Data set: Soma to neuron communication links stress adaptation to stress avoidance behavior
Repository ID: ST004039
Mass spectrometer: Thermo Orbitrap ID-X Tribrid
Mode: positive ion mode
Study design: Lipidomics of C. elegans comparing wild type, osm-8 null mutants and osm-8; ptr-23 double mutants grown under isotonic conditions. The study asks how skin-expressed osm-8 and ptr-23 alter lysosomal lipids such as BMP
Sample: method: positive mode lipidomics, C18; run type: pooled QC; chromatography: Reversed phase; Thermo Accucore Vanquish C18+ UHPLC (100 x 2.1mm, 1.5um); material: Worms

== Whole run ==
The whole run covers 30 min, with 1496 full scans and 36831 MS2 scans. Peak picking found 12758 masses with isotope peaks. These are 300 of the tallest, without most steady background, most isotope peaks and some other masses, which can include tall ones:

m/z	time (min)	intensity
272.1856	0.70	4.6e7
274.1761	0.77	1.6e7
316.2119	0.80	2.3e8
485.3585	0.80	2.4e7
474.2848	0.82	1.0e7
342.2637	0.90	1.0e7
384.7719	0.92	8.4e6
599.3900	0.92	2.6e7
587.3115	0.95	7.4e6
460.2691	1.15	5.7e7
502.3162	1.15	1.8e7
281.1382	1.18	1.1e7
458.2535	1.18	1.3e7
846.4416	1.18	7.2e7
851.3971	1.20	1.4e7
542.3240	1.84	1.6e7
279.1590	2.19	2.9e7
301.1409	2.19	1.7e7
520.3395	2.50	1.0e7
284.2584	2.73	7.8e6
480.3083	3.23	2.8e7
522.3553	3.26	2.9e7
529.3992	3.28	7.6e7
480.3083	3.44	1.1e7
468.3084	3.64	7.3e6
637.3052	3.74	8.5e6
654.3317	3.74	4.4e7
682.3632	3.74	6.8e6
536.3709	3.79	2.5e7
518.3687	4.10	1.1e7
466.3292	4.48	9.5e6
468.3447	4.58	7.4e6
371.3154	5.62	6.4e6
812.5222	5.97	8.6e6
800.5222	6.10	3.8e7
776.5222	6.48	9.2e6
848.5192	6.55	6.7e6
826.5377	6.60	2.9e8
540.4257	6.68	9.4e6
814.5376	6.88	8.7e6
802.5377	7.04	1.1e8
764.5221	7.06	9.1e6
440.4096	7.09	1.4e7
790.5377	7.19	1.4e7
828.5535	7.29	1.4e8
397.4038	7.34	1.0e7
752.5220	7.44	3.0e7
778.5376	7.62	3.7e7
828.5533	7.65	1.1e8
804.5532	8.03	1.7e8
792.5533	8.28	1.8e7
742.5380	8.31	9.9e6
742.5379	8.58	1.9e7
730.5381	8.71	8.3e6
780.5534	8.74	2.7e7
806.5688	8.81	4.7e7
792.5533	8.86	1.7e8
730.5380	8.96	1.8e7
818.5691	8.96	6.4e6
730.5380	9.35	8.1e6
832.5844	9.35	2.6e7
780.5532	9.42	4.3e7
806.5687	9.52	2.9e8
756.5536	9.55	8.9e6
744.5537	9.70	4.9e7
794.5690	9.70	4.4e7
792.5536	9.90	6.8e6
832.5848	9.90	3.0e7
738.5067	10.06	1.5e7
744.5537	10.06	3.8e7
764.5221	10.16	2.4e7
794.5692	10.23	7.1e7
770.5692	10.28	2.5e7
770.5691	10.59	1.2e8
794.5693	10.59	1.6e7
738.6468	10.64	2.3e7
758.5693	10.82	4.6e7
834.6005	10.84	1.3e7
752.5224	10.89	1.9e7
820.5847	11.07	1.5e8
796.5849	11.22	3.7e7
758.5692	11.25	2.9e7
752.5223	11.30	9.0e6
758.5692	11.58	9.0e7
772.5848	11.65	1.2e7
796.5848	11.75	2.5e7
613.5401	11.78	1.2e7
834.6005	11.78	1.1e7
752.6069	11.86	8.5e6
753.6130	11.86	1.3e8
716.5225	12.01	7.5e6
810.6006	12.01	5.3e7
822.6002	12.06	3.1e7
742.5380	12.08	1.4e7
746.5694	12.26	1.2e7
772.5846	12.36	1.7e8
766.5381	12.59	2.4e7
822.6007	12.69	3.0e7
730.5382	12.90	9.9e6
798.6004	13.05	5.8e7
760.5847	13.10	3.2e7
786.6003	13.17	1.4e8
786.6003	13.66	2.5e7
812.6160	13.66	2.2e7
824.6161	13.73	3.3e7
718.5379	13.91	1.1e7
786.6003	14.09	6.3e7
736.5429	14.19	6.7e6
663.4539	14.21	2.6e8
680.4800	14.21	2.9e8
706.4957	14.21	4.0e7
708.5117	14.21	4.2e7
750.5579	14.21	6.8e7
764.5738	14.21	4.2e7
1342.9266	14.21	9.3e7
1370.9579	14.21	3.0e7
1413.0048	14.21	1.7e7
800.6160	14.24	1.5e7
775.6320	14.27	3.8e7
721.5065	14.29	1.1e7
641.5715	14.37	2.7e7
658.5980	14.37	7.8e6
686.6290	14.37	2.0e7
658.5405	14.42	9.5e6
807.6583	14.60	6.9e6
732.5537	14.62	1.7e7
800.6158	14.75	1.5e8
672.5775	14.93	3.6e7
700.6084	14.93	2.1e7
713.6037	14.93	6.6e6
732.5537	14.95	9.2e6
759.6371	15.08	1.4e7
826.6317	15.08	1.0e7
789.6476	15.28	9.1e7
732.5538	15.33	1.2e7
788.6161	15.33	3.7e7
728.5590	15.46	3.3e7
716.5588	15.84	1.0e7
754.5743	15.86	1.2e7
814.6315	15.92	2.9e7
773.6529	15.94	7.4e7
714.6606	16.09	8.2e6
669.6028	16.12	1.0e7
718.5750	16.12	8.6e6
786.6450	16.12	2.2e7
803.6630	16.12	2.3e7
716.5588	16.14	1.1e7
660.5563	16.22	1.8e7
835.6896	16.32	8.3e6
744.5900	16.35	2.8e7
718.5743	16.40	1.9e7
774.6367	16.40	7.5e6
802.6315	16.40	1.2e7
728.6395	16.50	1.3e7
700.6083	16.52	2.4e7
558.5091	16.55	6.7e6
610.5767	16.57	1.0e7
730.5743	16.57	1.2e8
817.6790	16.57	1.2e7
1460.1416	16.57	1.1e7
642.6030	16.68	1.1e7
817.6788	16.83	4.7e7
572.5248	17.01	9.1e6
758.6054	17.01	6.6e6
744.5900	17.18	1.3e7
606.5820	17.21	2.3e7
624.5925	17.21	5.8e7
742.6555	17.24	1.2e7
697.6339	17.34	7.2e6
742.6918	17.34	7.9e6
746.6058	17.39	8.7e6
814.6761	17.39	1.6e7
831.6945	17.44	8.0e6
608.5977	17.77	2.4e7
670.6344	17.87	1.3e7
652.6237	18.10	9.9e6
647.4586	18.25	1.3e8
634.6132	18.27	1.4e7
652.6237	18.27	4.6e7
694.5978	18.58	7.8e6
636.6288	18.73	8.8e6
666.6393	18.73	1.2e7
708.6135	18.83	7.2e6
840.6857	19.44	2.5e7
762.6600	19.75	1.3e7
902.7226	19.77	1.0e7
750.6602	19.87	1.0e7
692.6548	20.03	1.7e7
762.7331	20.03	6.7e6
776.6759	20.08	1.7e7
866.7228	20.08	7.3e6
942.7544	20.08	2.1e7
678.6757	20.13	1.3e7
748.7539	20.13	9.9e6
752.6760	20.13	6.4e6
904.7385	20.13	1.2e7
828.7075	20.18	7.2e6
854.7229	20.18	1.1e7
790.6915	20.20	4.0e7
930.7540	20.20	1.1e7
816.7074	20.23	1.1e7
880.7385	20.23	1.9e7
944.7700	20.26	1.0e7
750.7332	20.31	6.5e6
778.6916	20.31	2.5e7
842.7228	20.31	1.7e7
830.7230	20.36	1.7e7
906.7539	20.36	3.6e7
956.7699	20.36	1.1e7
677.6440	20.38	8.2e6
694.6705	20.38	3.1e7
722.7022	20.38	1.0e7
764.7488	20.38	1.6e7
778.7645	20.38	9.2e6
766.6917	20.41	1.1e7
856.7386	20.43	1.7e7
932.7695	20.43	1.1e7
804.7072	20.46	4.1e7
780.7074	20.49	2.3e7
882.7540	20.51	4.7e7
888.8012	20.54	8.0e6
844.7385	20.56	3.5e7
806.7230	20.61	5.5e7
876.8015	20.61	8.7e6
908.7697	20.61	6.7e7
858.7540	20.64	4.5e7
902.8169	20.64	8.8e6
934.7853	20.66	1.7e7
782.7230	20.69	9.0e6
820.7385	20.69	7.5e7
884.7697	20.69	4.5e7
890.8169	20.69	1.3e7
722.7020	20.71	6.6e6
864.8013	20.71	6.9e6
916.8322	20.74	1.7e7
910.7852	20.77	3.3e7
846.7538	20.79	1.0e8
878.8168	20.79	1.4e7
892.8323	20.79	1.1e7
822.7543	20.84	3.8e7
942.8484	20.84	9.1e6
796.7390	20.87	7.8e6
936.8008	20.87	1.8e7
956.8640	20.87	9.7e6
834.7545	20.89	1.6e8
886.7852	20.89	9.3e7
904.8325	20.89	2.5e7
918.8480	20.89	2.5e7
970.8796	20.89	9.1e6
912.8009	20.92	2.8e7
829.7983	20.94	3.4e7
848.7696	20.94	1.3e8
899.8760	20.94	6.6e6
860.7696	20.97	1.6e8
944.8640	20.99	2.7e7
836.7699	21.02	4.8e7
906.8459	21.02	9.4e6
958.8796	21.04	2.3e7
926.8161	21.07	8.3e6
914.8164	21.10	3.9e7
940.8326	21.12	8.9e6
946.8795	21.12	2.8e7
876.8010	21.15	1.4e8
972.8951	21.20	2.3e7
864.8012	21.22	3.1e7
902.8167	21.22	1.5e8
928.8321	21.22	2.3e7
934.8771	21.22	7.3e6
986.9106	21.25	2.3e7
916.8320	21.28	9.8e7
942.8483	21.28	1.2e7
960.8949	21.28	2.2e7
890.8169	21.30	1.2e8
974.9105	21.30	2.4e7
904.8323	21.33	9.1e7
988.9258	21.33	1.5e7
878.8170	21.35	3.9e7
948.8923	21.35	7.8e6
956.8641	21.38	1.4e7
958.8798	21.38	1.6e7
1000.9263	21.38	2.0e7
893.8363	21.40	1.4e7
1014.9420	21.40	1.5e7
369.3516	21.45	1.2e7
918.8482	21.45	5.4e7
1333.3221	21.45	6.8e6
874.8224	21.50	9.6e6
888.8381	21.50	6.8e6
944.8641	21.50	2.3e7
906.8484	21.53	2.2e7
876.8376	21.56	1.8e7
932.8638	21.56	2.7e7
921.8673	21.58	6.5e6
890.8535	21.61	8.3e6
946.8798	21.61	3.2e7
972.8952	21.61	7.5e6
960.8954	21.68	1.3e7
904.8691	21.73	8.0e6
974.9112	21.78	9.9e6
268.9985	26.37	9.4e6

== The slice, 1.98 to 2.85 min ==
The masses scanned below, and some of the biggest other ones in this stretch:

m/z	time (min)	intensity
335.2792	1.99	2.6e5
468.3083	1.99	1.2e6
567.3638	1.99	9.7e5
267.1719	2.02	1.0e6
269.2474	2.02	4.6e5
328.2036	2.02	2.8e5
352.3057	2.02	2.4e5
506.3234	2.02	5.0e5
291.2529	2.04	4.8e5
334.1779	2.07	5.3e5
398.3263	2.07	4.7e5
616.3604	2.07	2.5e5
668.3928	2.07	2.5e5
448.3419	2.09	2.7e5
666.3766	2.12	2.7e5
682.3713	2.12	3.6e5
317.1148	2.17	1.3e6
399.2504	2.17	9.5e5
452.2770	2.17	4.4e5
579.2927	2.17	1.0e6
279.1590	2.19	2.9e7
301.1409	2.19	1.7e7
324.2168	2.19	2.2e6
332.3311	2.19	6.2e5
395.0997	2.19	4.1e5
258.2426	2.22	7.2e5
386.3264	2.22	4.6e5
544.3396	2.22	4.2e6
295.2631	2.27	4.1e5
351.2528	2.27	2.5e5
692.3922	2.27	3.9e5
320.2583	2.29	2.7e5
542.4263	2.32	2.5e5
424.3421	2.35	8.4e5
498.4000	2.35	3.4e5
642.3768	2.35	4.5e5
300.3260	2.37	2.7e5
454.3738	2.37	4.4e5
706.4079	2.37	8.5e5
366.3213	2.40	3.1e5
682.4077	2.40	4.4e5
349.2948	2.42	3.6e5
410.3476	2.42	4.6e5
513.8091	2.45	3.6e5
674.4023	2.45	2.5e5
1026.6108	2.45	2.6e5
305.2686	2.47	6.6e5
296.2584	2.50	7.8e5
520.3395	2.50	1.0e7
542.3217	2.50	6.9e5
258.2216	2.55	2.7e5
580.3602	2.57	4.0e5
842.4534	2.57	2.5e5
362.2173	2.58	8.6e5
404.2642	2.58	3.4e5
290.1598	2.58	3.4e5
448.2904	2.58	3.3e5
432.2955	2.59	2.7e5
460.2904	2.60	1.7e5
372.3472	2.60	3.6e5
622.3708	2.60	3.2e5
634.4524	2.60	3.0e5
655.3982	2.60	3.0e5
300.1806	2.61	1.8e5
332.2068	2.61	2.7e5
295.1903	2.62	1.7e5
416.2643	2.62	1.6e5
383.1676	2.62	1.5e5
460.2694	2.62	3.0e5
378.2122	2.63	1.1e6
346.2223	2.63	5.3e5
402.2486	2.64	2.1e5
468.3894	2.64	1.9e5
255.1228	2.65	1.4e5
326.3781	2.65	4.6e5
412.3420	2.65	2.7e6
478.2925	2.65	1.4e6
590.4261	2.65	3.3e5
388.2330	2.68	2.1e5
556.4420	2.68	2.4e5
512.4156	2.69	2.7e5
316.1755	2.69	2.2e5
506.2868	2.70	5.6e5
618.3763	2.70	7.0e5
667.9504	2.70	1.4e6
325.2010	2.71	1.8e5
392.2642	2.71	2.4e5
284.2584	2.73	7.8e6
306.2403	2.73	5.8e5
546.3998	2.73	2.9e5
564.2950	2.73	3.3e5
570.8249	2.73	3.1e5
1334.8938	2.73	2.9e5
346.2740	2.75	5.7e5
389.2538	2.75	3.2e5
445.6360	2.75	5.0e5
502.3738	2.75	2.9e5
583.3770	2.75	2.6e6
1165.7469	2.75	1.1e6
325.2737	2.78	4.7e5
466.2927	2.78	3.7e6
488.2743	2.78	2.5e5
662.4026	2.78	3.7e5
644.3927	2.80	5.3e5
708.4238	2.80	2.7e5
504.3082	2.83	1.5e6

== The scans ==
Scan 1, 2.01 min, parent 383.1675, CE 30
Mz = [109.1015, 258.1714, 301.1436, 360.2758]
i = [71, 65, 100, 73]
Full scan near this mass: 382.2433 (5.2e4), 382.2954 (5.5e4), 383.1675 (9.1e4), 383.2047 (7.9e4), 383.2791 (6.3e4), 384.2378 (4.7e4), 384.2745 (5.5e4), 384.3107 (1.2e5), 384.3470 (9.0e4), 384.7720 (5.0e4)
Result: Best ion formula, uncertain: C17H28NaO8+. Another ion of the same compound would help confirm this. The spectrum may be mixed.

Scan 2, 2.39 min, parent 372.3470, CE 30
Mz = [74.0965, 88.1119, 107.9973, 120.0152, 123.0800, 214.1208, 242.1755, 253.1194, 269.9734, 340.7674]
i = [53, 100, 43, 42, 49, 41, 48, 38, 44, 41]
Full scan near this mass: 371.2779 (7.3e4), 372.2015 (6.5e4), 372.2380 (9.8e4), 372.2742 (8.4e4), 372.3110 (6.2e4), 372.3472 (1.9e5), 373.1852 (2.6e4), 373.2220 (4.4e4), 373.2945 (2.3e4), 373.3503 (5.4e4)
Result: Best ion formula, uncertain: C22H46NO3+. The spectrum may be mixed.

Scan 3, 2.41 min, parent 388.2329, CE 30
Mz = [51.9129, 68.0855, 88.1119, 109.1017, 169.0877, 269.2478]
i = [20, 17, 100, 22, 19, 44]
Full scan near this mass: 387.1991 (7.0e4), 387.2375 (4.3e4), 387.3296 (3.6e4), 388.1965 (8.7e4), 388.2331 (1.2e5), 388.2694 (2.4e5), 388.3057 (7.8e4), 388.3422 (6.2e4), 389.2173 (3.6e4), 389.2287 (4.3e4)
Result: Best ion formula, uncertain: C19H34NO7+. Another ion of the same compound would help confirm this. The spectrum may be mixed.
Annotated peaks:
  269.2478 = C17H33O2+
  169.0877 = C12H11N+•
  109.1017 = C8H13+
  88.1119 = C5H14N+

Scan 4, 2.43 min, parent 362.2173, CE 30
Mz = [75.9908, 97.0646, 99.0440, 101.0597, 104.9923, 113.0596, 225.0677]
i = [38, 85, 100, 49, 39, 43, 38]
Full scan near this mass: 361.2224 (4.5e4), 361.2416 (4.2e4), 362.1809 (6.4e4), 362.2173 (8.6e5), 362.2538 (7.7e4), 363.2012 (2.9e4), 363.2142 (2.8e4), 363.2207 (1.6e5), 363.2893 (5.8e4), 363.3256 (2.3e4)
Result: The ion is C17H32NO7+.
Annotated peaks:
  113.0596 = C6H9O2+
  101.0597 = C5H9O2+
  99.0440 = C5H7O2+
  97.0646 = C6H9O+
Chance of each structure for C17H28O7 [M+NH4]+:
  [6-oxo-6-(2-prop-2-enoyloxyethoxy)hexyl] 6-hydroxyhexanoate, C=CC(=O)OCCOC(=O)CCCCCOC(=O)CCCCCO (11%)
  C=CC(=O)OCCCOC(C1COC(C)(C)O1)C1COC(C)(C)O1 (4%)
  something else (85%)

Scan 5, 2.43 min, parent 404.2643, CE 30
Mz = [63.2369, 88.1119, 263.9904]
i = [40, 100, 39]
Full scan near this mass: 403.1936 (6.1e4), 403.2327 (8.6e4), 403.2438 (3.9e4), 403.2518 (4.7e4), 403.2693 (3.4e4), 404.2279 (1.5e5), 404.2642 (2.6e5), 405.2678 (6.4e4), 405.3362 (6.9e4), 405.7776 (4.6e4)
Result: Best ion formula, uncertain: C20H38NO7+. This scan alone may not settle the call. The spectrum may be mixed.
Annotated peaks:
  88.1119 = C5H14N+

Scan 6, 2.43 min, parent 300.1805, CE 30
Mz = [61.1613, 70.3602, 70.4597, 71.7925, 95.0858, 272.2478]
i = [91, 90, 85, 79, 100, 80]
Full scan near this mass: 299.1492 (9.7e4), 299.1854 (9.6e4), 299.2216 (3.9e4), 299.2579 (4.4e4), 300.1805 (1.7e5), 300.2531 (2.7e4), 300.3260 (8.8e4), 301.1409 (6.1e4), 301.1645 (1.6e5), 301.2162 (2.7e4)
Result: Best ion formula, uncertain: C15H26NO5+. This scan alone may not settle the call. Some main peaks are unassigned, so the spectrum may be mixed.

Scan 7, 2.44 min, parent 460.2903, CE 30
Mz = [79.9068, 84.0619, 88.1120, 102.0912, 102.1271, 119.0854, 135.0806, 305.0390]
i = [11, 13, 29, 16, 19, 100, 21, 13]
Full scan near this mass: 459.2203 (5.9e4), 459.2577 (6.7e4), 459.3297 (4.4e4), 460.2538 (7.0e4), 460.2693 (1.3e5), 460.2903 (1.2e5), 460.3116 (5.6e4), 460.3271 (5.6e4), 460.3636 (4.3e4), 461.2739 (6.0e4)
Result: Formula candidates: C23H42NO8+ 0.88. Assuming C23H42NO8+: assigned ions: 135.0806 C9H11O+, 119.0854 C9H11+. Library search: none. The spectrum may be mixed.

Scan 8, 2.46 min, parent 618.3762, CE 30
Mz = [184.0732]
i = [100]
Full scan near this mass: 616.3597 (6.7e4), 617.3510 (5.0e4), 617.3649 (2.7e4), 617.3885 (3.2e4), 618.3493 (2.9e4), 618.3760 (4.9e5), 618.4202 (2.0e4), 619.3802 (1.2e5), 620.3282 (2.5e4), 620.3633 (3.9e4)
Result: Best ion formula, uncertain: C31H57NO9P+.
Annotated peaks:
  184.0732 = C5H15NO4P+

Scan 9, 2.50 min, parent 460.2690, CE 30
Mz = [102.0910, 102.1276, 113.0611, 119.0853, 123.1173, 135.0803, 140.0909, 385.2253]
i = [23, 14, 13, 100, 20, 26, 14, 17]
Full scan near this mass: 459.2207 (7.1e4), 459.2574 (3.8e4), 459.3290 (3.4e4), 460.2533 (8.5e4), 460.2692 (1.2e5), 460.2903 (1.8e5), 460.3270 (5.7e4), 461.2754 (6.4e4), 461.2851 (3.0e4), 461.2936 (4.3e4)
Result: Best ion formula, uncertain: C26H38NO6+. This scan alone may not settle the call. The spectrum may be mixed.
Annotated peaks:
  385.2253 = C23H31NO4+•
  135.0803 = C9H11O+
  123.1173 = C9H15+
  119.0853 = C9H11+

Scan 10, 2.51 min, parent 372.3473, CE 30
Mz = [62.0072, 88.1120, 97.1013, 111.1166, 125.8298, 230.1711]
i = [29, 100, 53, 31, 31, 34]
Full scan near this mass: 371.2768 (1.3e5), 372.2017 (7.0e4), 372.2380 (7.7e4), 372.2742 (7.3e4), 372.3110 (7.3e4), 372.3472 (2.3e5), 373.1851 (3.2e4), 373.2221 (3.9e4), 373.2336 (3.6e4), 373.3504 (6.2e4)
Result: The ion is C22H46NO3+.
Annotated peaks:
  111.1166 = C8H15+
  97.1013 = C7H13+
  88.1120 = C5H14N+

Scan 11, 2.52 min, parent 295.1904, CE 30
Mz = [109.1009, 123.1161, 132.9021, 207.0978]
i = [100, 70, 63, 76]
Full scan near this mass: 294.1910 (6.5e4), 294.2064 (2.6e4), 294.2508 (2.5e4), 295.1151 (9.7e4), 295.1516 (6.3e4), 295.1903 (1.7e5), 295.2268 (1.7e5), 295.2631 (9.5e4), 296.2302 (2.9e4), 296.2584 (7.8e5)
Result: Best ion formula, uncertain: C17H27O4+. The spectrum may be mixed.
Annotated peaks:
  123.1161 = C9H15+
  109.1009 = C8H13+

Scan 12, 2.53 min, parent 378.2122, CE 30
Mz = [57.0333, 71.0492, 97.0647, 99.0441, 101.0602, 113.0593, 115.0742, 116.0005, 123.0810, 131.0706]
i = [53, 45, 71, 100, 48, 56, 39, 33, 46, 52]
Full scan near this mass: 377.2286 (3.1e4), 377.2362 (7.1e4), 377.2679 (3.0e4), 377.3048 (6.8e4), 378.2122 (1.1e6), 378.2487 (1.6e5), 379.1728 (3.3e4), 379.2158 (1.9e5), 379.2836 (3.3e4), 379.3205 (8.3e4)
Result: Likely formula C17H28O8 ([M+NH4]+, ion C17H32NO8+).
Annotated peaks:
  131.0706 = C6H11O3+
  123.0810 = C8H11O+
  115.0742 = C6H11O2+
  113.0593 = C6H9O2+
  101.0602 = C5H9O2+
  99.0441 = C5H7O2+
  97.0647 = C6H9O+
  71.0492 = C4H7O+
  57.0333 = C3H5O+
Chance of each structure for C17H28O8 [M+NH4]+:
  C(OCC(COCC1CO1)(COCC1CO1)COCC1CO1)C1CO1 (29%)
  CCC(=O)OCC(COC(=O)CC)(COC(=O)CC)COC(=O)CC (5%)
  something else (66%)

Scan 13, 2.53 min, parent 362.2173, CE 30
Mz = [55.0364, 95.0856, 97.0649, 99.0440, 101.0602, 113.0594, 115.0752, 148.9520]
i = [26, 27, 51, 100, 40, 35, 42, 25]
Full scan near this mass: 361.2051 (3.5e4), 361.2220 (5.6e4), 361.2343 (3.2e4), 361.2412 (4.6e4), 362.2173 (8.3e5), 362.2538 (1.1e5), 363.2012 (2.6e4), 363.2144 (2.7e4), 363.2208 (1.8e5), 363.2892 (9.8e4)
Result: Likely formula C17H28O7 ([M+NH4]+, ion C17H32NO7+).
Annotated peaks:
  115.0752 = C6H11O2+
  113.0594 = C6H9O2+
  101.0602 = C5H9O2+
  99.0440 = C5H7O2+
  97.0649 = C6H9O+
  95.0856 = C7H11+
Chance of each structure for C17H28O7 [M+NH4]+:
  [6-oxo-6-(2-prop-2-enoyloxyethoxy)hexyl] 6-hydroxyhexanoate, C=CC(=O)OCCOC(=O)CCCCCOC(=O)CCCCCO (11%)
  C=CC(=O)OCCCOC(C1COC(C)(C)O1)C1COC(C)(C)O1 (4%)
  something else (85%)

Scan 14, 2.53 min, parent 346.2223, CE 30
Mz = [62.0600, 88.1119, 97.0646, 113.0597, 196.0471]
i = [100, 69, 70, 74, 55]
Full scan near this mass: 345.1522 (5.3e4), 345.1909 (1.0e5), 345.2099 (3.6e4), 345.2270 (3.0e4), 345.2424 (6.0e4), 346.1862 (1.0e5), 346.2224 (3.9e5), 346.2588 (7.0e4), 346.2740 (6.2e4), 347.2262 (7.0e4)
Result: Best ion formula, uncertain: C17H32NO6+.
Annotated peaks:
  113.0597 = C6H9O2+
  97.0646 = C6H9O+
  88.1119 = C5H14N+
  62.0600 = C2H8NO+

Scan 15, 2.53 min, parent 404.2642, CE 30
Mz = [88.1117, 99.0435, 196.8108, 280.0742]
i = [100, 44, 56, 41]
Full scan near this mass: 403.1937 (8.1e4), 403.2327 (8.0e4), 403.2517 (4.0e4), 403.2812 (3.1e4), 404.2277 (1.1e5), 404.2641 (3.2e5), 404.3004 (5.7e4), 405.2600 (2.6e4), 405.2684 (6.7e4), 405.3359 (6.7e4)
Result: Best ion formula, uncertain: C20H38NO7+.
Annotated peaks:
  99.0435 = C5H7O2+
  88.1117 = C5H14N+

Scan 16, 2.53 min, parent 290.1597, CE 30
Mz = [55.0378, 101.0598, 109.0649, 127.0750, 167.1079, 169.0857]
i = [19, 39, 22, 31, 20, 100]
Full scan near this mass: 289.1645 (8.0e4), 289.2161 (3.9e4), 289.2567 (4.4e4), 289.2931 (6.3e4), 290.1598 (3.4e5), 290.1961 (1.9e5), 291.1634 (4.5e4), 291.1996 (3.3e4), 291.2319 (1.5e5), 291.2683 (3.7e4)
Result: Likely formula C13H20O6 ([M+NH4]+, ion C13H24NO6+).
Annotated peaks:
  169.0857 = C9H13O3+
  127.0750 = C7H11O2+
  109.0649 = C7H9O+
  101.0598 = C5H9O2+

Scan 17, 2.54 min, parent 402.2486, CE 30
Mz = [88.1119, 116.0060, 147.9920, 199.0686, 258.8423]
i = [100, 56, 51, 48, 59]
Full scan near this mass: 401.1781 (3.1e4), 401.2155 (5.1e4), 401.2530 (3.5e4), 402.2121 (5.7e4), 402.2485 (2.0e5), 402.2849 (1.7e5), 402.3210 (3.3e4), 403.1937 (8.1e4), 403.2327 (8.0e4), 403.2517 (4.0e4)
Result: Best ion formula, uncertain: C20H36NO7+. This scan alone may not settle the call. Some main peaks are unassigned, so the spectrum may be mixed. The spectrum may be mixed.

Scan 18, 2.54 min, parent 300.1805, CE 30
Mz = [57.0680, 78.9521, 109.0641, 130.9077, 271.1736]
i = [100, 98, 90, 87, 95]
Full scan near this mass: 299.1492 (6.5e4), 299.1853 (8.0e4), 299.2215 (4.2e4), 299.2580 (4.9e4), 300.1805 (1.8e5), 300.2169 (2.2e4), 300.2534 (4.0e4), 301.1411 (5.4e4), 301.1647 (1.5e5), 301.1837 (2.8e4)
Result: Best ion formula, uncertain: C15H26NO5+. Some main peaks are unassigned, so the spectrum may be mixed.

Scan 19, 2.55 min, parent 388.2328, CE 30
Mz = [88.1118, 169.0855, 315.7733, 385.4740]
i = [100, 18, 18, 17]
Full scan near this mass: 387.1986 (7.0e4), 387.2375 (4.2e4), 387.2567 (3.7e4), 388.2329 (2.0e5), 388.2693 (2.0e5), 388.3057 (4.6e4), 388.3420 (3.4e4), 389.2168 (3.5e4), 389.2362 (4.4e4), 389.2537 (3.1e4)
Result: Best ion formula, uncertain: C19H34NO7+. Another ion of the same compound would help confirm this. The spectrum may be mixed.
Annotated peaks:
  169.0855 = C9H13O3+
  88.1118 = C5H14N+

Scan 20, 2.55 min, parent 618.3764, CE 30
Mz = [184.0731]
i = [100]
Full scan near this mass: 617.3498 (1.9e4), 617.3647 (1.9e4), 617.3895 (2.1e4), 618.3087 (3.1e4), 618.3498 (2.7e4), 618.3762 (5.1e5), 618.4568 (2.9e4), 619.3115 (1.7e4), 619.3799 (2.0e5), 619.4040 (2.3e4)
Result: Best ion formula, uncertain: C31H57NO9P+.
Annotated peaks:
  184.0731 = C5H15NO4P+

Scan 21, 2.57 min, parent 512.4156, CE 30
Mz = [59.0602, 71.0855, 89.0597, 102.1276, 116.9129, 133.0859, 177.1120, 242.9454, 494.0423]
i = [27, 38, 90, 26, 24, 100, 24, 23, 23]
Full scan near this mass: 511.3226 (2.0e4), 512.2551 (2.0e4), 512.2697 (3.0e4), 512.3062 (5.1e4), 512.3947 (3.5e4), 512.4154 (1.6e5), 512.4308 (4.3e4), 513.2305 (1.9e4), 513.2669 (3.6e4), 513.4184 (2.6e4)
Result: The ion is C26H58NO8+.
Annotated peaks:
  177.1120 = C8H17O4+
  133.0859 = C6H13O3+
  89.0597 = C4H9O2+
  71.0855 = C5H11+

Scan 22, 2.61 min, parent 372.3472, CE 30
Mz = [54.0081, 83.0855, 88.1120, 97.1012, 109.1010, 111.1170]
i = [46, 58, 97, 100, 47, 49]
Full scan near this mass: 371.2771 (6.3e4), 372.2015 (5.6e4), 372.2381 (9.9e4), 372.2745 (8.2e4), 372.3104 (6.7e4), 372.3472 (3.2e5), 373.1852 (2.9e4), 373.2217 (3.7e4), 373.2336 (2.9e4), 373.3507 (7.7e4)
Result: The ion is C22H46NO3+.
Annotated peaks:
  111.1170 = C8H15+
  109.1010 = C8H13+
  97.1012 = C7H13+
  88.1120 = C5H14N+
  83.0855 = C6H11+

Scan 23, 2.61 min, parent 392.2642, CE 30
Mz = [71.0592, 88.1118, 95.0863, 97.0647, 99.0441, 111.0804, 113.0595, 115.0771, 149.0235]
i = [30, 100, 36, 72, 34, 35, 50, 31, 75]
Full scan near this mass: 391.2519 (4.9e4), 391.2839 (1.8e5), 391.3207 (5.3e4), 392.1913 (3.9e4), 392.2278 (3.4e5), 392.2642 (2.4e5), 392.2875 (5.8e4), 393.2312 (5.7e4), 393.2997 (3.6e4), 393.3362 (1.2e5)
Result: Best ion formula, uncertain: C19H38NO7+. The spectrum may be mixed.
Annotated peaks:
  149.0235 = C8H5O3+
  113.0595 = C6H9O2+
  111.0804 = C7H11O+
  99.0441 = C5H7O2+
  97.0647 = C6H9O+
  95.0863 = C7H11+
  88.1118 = C5H14N+

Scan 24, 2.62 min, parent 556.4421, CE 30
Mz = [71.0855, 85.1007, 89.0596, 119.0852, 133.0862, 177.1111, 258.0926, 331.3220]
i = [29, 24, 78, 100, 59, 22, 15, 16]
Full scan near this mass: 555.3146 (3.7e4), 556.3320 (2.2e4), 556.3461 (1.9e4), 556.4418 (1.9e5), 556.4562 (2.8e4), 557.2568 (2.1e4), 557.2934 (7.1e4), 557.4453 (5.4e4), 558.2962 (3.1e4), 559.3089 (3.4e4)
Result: Likely Octaethylene glycol monododecyl ether, CCCCCCCCCCCCOCCOCCOCCOCCOCCOCCOCCOCCO or a close isomer (C28H58O9, [M+NH4]+).
Annotated peaks:
  177.1111 = C8H17O4+
  133.0862 = C6H13O3+
  119.0852 = C9H11+
  89.0596 = C4H9O2+
  85.1007 = C6H13+
  71.0855 = C5H11+

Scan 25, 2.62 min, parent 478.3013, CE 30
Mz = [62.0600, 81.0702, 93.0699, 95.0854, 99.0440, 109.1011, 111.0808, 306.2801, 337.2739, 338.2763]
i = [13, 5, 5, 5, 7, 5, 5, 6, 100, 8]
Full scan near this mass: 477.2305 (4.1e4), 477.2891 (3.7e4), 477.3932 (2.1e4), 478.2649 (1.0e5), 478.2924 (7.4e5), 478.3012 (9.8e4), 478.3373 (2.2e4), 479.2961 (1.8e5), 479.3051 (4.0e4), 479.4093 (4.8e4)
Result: Best ion formula, uncertain: C23H44NO9+. This spectrum alone may not be enough to confirm it. The spectrum may be mixed.
Annotated peaks:
  337.2739 = C21H37O3+
  111.0808 = C7H11O+
  109.1011 = C8H13+
  99.0440 = C5H7O2+
  95.0854 = C7H11+
  93.0699 = C7H9+
  81.0702 = C6H9+

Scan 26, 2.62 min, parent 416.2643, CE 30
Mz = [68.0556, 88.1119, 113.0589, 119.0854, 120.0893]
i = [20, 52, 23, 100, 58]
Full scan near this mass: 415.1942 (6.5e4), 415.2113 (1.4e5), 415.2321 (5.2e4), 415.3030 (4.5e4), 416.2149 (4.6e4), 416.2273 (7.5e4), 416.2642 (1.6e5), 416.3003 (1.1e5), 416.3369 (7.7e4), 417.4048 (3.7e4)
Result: Low-mass fragments fit 119.0854 C9H11+, 88.1119 C5H14N+. No confident formula. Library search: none. The spectrum may be mixed.

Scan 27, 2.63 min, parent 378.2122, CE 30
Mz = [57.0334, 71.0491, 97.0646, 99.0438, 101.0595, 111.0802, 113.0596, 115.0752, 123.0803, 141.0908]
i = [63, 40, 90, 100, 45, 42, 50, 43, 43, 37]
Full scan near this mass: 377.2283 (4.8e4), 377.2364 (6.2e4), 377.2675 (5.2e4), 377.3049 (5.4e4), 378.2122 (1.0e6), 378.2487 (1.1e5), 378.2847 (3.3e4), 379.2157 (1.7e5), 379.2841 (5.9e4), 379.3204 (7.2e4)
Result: The ion is C17H32NO8+.
Annotated peaks:
  141.0908 = C8H13O2+
  123.0803 = C8H11O+
  115.0752 = C6H11O2+
  113.0596 = C6H9O2+
  111.0802 = C7H11O+
  101.0595 = C5H9O2+
  99.0438 = C5H7O2+
  97.0646 = C6H9O+
  71.0491 = C4H7O+
  57.0334 = C3H5O+

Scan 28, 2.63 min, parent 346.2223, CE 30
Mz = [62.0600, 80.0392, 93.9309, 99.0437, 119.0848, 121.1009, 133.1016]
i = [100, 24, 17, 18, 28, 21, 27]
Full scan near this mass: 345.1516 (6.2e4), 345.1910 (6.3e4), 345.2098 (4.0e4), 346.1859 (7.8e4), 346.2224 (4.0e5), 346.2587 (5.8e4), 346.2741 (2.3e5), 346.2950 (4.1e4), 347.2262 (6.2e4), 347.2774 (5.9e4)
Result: Best ion formula, uncertain: C17H32NO6+. This scan alone may not settle the call. The spectrum may be mixed.
Annotated peaks:
  133.1016 = C10H13+
  121.1009 = C9H13+
  119.0848 = C9H11+
  99.0437 = C5H7O2+
  62.0600 = C2H8NO+

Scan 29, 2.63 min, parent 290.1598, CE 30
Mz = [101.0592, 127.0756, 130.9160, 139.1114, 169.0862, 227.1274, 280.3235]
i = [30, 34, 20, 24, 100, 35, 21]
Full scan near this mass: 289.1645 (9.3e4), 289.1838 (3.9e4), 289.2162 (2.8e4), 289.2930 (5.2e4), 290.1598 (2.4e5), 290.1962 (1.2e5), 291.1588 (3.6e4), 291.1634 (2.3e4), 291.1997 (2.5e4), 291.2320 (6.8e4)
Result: The ion is C13H24NO6+.
Annotated peaks:
  227.1274 = C12H19O4+ (loss of CH5NO2)
  169.0862 = C9H13O3+
  139.1114 = C9H15O+
  127.0756 = C7H11O2+
  101.0592 = C5H9O2+

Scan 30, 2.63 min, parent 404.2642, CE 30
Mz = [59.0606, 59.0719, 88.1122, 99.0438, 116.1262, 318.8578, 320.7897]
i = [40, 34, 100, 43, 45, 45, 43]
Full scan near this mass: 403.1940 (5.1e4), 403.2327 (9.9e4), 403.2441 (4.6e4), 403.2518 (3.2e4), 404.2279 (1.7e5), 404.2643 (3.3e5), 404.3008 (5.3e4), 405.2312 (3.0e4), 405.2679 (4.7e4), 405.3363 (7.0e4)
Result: Best ion formula, uncertain: C20H38NO7+. This scan alone may not settle the call.
Annotated peaks:
  99.0438 = C5H7O2+
  88.1122 = C5H14N+

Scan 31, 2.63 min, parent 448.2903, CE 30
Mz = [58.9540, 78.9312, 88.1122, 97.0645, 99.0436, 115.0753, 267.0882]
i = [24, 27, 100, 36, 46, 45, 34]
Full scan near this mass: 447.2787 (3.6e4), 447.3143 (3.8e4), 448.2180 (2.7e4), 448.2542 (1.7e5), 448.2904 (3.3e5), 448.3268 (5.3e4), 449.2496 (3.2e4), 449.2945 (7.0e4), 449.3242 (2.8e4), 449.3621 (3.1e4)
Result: Formula candidates: C22H42NO8+ 0.75. Assuming C22H42NO8+: fragment formulas: 115.0753 C6H11O2+, 99.0436 C5H7O2+, 97.0645 C6H9O+. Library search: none.

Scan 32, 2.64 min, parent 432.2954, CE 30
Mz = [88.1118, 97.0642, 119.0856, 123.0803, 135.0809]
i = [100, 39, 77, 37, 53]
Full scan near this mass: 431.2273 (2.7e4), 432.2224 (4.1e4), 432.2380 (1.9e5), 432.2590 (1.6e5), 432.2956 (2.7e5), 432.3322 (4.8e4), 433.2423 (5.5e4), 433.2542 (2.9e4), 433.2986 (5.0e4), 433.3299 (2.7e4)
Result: Best ion formula, uncertain: C22H42NO7+. The spectrum may be mixed.
Annotated peaks:
  135.0809 = C9H11O+
  123.0803 = C8H11O+
  119.0856 = C9H11+
  97.0642 = C6H9O+
  88.1118 = C5H14N+

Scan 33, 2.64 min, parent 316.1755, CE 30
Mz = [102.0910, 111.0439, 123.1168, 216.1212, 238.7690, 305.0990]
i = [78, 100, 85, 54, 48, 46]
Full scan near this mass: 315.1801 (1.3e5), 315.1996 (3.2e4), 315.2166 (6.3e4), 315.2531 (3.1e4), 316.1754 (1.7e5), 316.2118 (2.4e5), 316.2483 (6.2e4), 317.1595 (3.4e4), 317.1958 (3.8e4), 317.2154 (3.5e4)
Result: Best ion formula, uncertain: C15H26NO6+. The spectrum may be mixed.
Annotated peaks:
  123.1168 = C9H15+
  111.0439 = C6H7O2+
  102.0910 = C5H12NO+

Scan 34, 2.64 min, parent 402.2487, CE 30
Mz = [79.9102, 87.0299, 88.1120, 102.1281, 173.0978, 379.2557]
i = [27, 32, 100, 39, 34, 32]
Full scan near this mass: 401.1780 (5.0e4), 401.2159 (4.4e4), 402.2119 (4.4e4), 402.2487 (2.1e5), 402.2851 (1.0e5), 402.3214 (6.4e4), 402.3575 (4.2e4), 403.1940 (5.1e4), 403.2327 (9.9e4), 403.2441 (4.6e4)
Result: Best ion formula, uncertain: C20H36NO7+. This scan alone may not settle the call. The spectrum may be mixed.
Annotated peaks:
  102.1281 = C6H16N+
  88.1120 = C5H14N+

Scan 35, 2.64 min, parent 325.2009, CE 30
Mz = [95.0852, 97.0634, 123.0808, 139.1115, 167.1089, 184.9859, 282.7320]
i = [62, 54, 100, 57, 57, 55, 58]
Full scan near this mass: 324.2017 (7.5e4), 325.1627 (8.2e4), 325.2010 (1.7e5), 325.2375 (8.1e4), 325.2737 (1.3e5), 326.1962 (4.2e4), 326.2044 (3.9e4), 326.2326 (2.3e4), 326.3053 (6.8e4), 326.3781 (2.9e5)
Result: Best ion formula, uncertain: C18H29O5+. The spectrum may be mixed.

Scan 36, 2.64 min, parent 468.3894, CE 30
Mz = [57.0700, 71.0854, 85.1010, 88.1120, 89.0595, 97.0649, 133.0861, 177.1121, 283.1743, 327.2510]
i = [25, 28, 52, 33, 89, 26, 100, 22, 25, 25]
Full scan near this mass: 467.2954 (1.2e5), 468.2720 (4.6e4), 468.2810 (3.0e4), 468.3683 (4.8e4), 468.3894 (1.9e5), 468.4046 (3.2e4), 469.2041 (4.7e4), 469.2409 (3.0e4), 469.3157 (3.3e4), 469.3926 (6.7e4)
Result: Best ion formula, uncertain: C24H54NO7+. The spectrum may be mixed.
Annotated peaks:
  283.1743 = C12H27O7+
  97.0649 = C6H9O+
  85.1010 = C6H13+
  71.0854 = C5H11+
  57.0700 = C4H9+

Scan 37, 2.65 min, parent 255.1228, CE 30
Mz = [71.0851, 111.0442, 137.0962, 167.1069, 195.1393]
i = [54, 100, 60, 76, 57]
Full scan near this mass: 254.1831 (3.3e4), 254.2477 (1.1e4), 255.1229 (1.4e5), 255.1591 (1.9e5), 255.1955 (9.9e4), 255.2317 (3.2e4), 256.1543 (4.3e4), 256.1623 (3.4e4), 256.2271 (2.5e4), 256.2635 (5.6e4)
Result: Best ion formula, uncertain: C13H19O5+. This scan alone may not settle the call. The spectrum may be mixed.
Annotated peaks:
  167.1069 = C10H15O2+ (loss of C3H4O3)
  137.0962 = C9H13O+
  111.0442 = C6H7O2+
  71.0851 = C5H11+

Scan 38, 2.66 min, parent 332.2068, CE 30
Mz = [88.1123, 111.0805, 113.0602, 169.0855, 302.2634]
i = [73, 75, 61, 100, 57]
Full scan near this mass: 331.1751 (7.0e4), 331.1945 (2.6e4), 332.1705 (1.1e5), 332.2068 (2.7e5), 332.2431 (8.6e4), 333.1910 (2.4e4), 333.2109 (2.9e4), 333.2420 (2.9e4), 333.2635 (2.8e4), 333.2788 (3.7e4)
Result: Best ion formula, uncertain: C16H30NO6+. This scan alone may not settle the call.
Annotated peaks:
  169.0855 = C9H13O3+
  113.0602 = C6H9O2+
  111.0805 = C7H11O+
  88.1123 = C5H14N+

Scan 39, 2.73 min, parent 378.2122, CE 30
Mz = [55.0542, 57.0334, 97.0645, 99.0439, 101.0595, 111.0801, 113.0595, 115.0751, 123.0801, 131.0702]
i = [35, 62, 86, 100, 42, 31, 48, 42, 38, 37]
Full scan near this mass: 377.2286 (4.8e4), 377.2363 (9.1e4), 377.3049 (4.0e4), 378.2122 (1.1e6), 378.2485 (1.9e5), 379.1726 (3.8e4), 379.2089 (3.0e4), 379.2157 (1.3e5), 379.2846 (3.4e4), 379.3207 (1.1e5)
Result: The ion is C17H32NO8+.
Annotated peaks:
  131.0702 = C6H11O3+
  123.0801 = C8H11O+
  115.0751 = C6H11O2+
  113.0595 = C6H9O2+
  111.0801 = C7H11O+
  101.0595 = C5H9O2+
  99.0439 = C5H7O2+
  97.0645 = C6H9O+
  57.0334 = C3H5O+
  55.0542 = C4H7+

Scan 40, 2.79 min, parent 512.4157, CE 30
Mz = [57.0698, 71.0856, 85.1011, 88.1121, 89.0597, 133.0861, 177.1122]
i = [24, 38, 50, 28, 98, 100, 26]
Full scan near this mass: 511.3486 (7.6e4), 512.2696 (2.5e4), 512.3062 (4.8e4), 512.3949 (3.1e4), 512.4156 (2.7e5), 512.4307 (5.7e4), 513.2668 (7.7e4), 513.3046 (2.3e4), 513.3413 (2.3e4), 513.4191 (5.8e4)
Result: The ion is C26H58NO8+.
Annotated peaks:
  177.1122 = C8H17O4+
  133.0861 = C6H13O3+
  89.0597 = C4H9O2+
  85.1011 = C6H13+
  71.0856 = C5H11+
  57.0698 = C4H9+

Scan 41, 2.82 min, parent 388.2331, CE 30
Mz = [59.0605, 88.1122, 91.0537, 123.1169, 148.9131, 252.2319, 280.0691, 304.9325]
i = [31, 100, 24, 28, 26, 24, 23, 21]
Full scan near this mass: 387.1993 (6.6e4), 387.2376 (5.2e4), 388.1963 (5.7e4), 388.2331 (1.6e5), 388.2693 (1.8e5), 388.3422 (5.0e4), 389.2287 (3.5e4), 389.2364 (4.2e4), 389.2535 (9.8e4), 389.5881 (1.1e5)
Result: Best ion formula, uncertain: C19H34NO7+. Another ion of the same compound would help confirm this. The spectrum may be mixed.
Annotated peaks:
  252.2319 = C16H30NO+
  123.1169 = C9H15+
  91.0537 = C7H7+
  88.1122 = C5H14N+

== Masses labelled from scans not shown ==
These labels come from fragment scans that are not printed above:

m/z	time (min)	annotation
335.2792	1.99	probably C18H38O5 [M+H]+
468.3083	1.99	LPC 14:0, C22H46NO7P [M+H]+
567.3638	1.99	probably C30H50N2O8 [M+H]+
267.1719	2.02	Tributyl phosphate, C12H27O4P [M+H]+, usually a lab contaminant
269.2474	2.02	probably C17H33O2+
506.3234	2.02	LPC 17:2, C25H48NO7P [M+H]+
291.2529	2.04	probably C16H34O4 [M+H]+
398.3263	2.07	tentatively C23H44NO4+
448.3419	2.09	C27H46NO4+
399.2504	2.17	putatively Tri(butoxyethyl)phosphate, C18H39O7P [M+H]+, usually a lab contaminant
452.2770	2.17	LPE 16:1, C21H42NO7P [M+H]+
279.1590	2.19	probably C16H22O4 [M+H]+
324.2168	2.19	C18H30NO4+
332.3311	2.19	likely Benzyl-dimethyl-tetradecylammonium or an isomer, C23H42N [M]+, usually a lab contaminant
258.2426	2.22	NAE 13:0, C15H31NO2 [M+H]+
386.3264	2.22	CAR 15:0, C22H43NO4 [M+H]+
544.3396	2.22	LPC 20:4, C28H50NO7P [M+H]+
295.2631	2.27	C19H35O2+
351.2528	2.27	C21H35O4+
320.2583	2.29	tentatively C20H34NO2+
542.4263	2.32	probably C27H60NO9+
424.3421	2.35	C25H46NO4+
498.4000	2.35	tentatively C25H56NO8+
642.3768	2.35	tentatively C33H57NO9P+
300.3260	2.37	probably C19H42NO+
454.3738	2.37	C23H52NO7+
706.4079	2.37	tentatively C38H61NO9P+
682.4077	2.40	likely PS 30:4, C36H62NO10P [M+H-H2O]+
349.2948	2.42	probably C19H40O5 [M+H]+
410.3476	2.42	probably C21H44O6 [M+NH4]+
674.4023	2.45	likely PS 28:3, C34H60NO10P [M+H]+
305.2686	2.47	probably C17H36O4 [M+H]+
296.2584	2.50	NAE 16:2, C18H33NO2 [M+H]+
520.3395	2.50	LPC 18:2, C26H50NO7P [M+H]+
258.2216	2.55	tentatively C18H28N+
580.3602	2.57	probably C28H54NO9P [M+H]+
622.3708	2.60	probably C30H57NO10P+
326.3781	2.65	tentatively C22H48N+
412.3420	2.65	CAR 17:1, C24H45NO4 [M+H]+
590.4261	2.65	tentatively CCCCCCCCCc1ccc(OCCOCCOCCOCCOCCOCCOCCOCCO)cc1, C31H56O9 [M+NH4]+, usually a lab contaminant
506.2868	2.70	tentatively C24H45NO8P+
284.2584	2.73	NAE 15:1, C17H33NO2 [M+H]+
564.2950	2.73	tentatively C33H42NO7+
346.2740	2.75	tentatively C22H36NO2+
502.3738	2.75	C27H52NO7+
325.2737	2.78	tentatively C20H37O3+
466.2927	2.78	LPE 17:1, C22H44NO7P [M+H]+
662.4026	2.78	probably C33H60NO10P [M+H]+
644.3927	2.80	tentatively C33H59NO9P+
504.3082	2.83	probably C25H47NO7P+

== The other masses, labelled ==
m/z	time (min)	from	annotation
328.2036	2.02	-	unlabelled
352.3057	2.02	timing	probably [M+NH4]+ of the molecule that gives 335.2792 (C18H38O5)
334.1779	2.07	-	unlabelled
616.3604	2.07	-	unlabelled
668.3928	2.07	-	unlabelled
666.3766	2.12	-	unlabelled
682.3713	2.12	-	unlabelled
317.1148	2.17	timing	probably [M+K]+ of the molecule that gives 279.1590 (C16H22O4)
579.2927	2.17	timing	probably [2M+Na]+ of the molecule that gives 279.1590 (C16H22O4)
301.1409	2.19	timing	probably [M+Na]+ of the molecule that gives 279.1590 (C16H22O4)
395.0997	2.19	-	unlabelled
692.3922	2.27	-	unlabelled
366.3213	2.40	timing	probably [M+NH4]+ of the molecule that gives 349.2948 (C19H40O5)
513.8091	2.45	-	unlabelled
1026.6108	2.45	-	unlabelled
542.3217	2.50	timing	probably [M+Na]+ of the molecule that gives 520.3395 (LPC 18:2)
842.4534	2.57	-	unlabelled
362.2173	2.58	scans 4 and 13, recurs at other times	probably C17H28O7 [M+NH4]+ (perhaps background, or a peak's tail)
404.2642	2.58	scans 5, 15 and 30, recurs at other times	tentatively C20H38NO7+ (the spectrum may be mixed) (perhaps background, or a peak's tail)
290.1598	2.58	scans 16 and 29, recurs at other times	probably C13H20O6 [M+NH4]+ (perhaps background, or a peak's tail)
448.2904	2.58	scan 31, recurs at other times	unlabelled (perhaps background, or a peak's tail)
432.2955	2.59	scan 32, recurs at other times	tentatively C22H42NO7+ (the spectrum may be mixed) (perhaps background, or a peak's tail)
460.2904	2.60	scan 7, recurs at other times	unlabelled (perhaps background, or a peak's tail)
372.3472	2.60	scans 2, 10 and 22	tentatively C22H46NO3+ (the spectrum may be mixed)
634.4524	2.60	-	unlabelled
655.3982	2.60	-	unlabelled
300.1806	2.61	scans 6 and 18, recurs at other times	tentatively C15H26NO5+ (the spectrum may be mixed) (perhaps background, or a peak's tail)
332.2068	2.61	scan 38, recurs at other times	tentatively C16H30NO6+ (perhaps background, or a peak's tail)
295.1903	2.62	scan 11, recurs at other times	tentatively C17H27O4+ (the spectrum may be mixed) (perhaps background, or a peak's tail)
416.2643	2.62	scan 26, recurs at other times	unlabelled (perhaps background, or a peak's tail)
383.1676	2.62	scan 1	tentatively C17H28NaO8+ (the spectrum may be mixed)
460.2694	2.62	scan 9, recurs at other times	tentatively C26H38NO6+ (the spectrum may be mixed) (perhaps background, or a peak's tail)
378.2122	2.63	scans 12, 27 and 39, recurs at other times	probably C17H28O8 [M+NH4]+ (perhaps background, or a peak's tail)
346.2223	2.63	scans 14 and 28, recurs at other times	tentatively C17H32NO6+ (perhaps background, or a peak's tail)
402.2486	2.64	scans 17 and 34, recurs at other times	tentatively C20H36NO7+ (the spectrum may be mixed) (perhaps background, or a peak's tail)
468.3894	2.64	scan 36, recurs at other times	tentatively C24H54NO7+ (the spectrum may be mixed) (perhaps background, or a peak's tail)
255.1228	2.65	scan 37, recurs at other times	tentatively C13H19O5+ (the spectrum may be mixed) (perhaps background, or a peak's tail)
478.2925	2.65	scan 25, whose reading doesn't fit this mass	unlabelled
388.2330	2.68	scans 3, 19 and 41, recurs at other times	tentatively C19H34NO7+ (the spectrum may be mixed) (perhaps background, or a peak's tail)
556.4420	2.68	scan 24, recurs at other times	likely Octaethylene glycol monododecyl ether or an isomer, C28H58O9 [M+NH4]+, usually a lab contaminant (perhaps background, or a peak's tail)
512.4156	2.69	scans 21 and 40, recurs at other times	C26H58NO8+ (perhaps background, or a peak's tail)
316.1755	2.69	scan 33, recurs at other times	tentatively C15H26NO6+ (the spectrum may be mixed) (perhaps background, or a peak's tail)
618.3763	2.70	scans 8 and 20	tentatively C31H57NO9P+
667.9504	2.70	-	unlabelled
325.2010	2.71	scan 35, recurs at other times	tentatively C18H29O5+ (the spectrum may be mixed) (perhaps background, or a peak's tail)
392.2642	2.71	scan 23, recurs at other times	tentatively C19H38NO7+ (the spectrum may be mixed) (perhaps background, or a peak's tail)
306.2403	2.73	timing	probably [M+Na]+ of the molecule that gives 284.2584 (NAE 15:1)
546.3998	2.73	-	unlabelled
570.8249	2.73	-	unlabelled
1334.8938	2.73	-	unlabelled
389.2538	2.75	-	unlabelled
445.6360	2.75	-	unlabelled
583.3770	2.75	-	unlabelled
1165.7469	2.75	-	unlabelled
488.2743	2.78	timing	probably [M+Na]+ of the molecule that gives 466.2927 (LPE 17:1)
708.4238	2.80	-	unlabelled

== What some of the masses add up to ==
- At 1.99 min, 2 masses probably come from one molecule, C18H38O5: 335.2792 [M+H]+ and 352.3057 [M+NH4]+.
- At 2.19 min, 4 masses probably come from one molecule, C16H22O4: 279.1590 [M+H]+, 301.1409 [M+Na]+, 317.1148 [M+K]+ and 579.2927 [2M+Na]+.
- At 2.42 min, 2 masses probably come from one molecule, C19H40O5: 349.2948 [M+H]+ and 366.3213 [M+NH4]+.
- At 2.50 min, 2 masses probably come from one molecule, LPC 18:2 (C26H50NO7P): 520.3395 [M+H]+ and 542.3217 [M+Na]+.
- At 2.73 min, 2 masses probably come from one molecule, NAE 15:1 (C17H33NO2): 284.2584 [M+H]+ and 306.2403 [M+Na]+.
- At 2.78 min, 2 masses probably come from one molecule, LPE 17:1 (C22H44NO7P): 466.2927 [M+H]+ and 488.2743 [M+Na]+.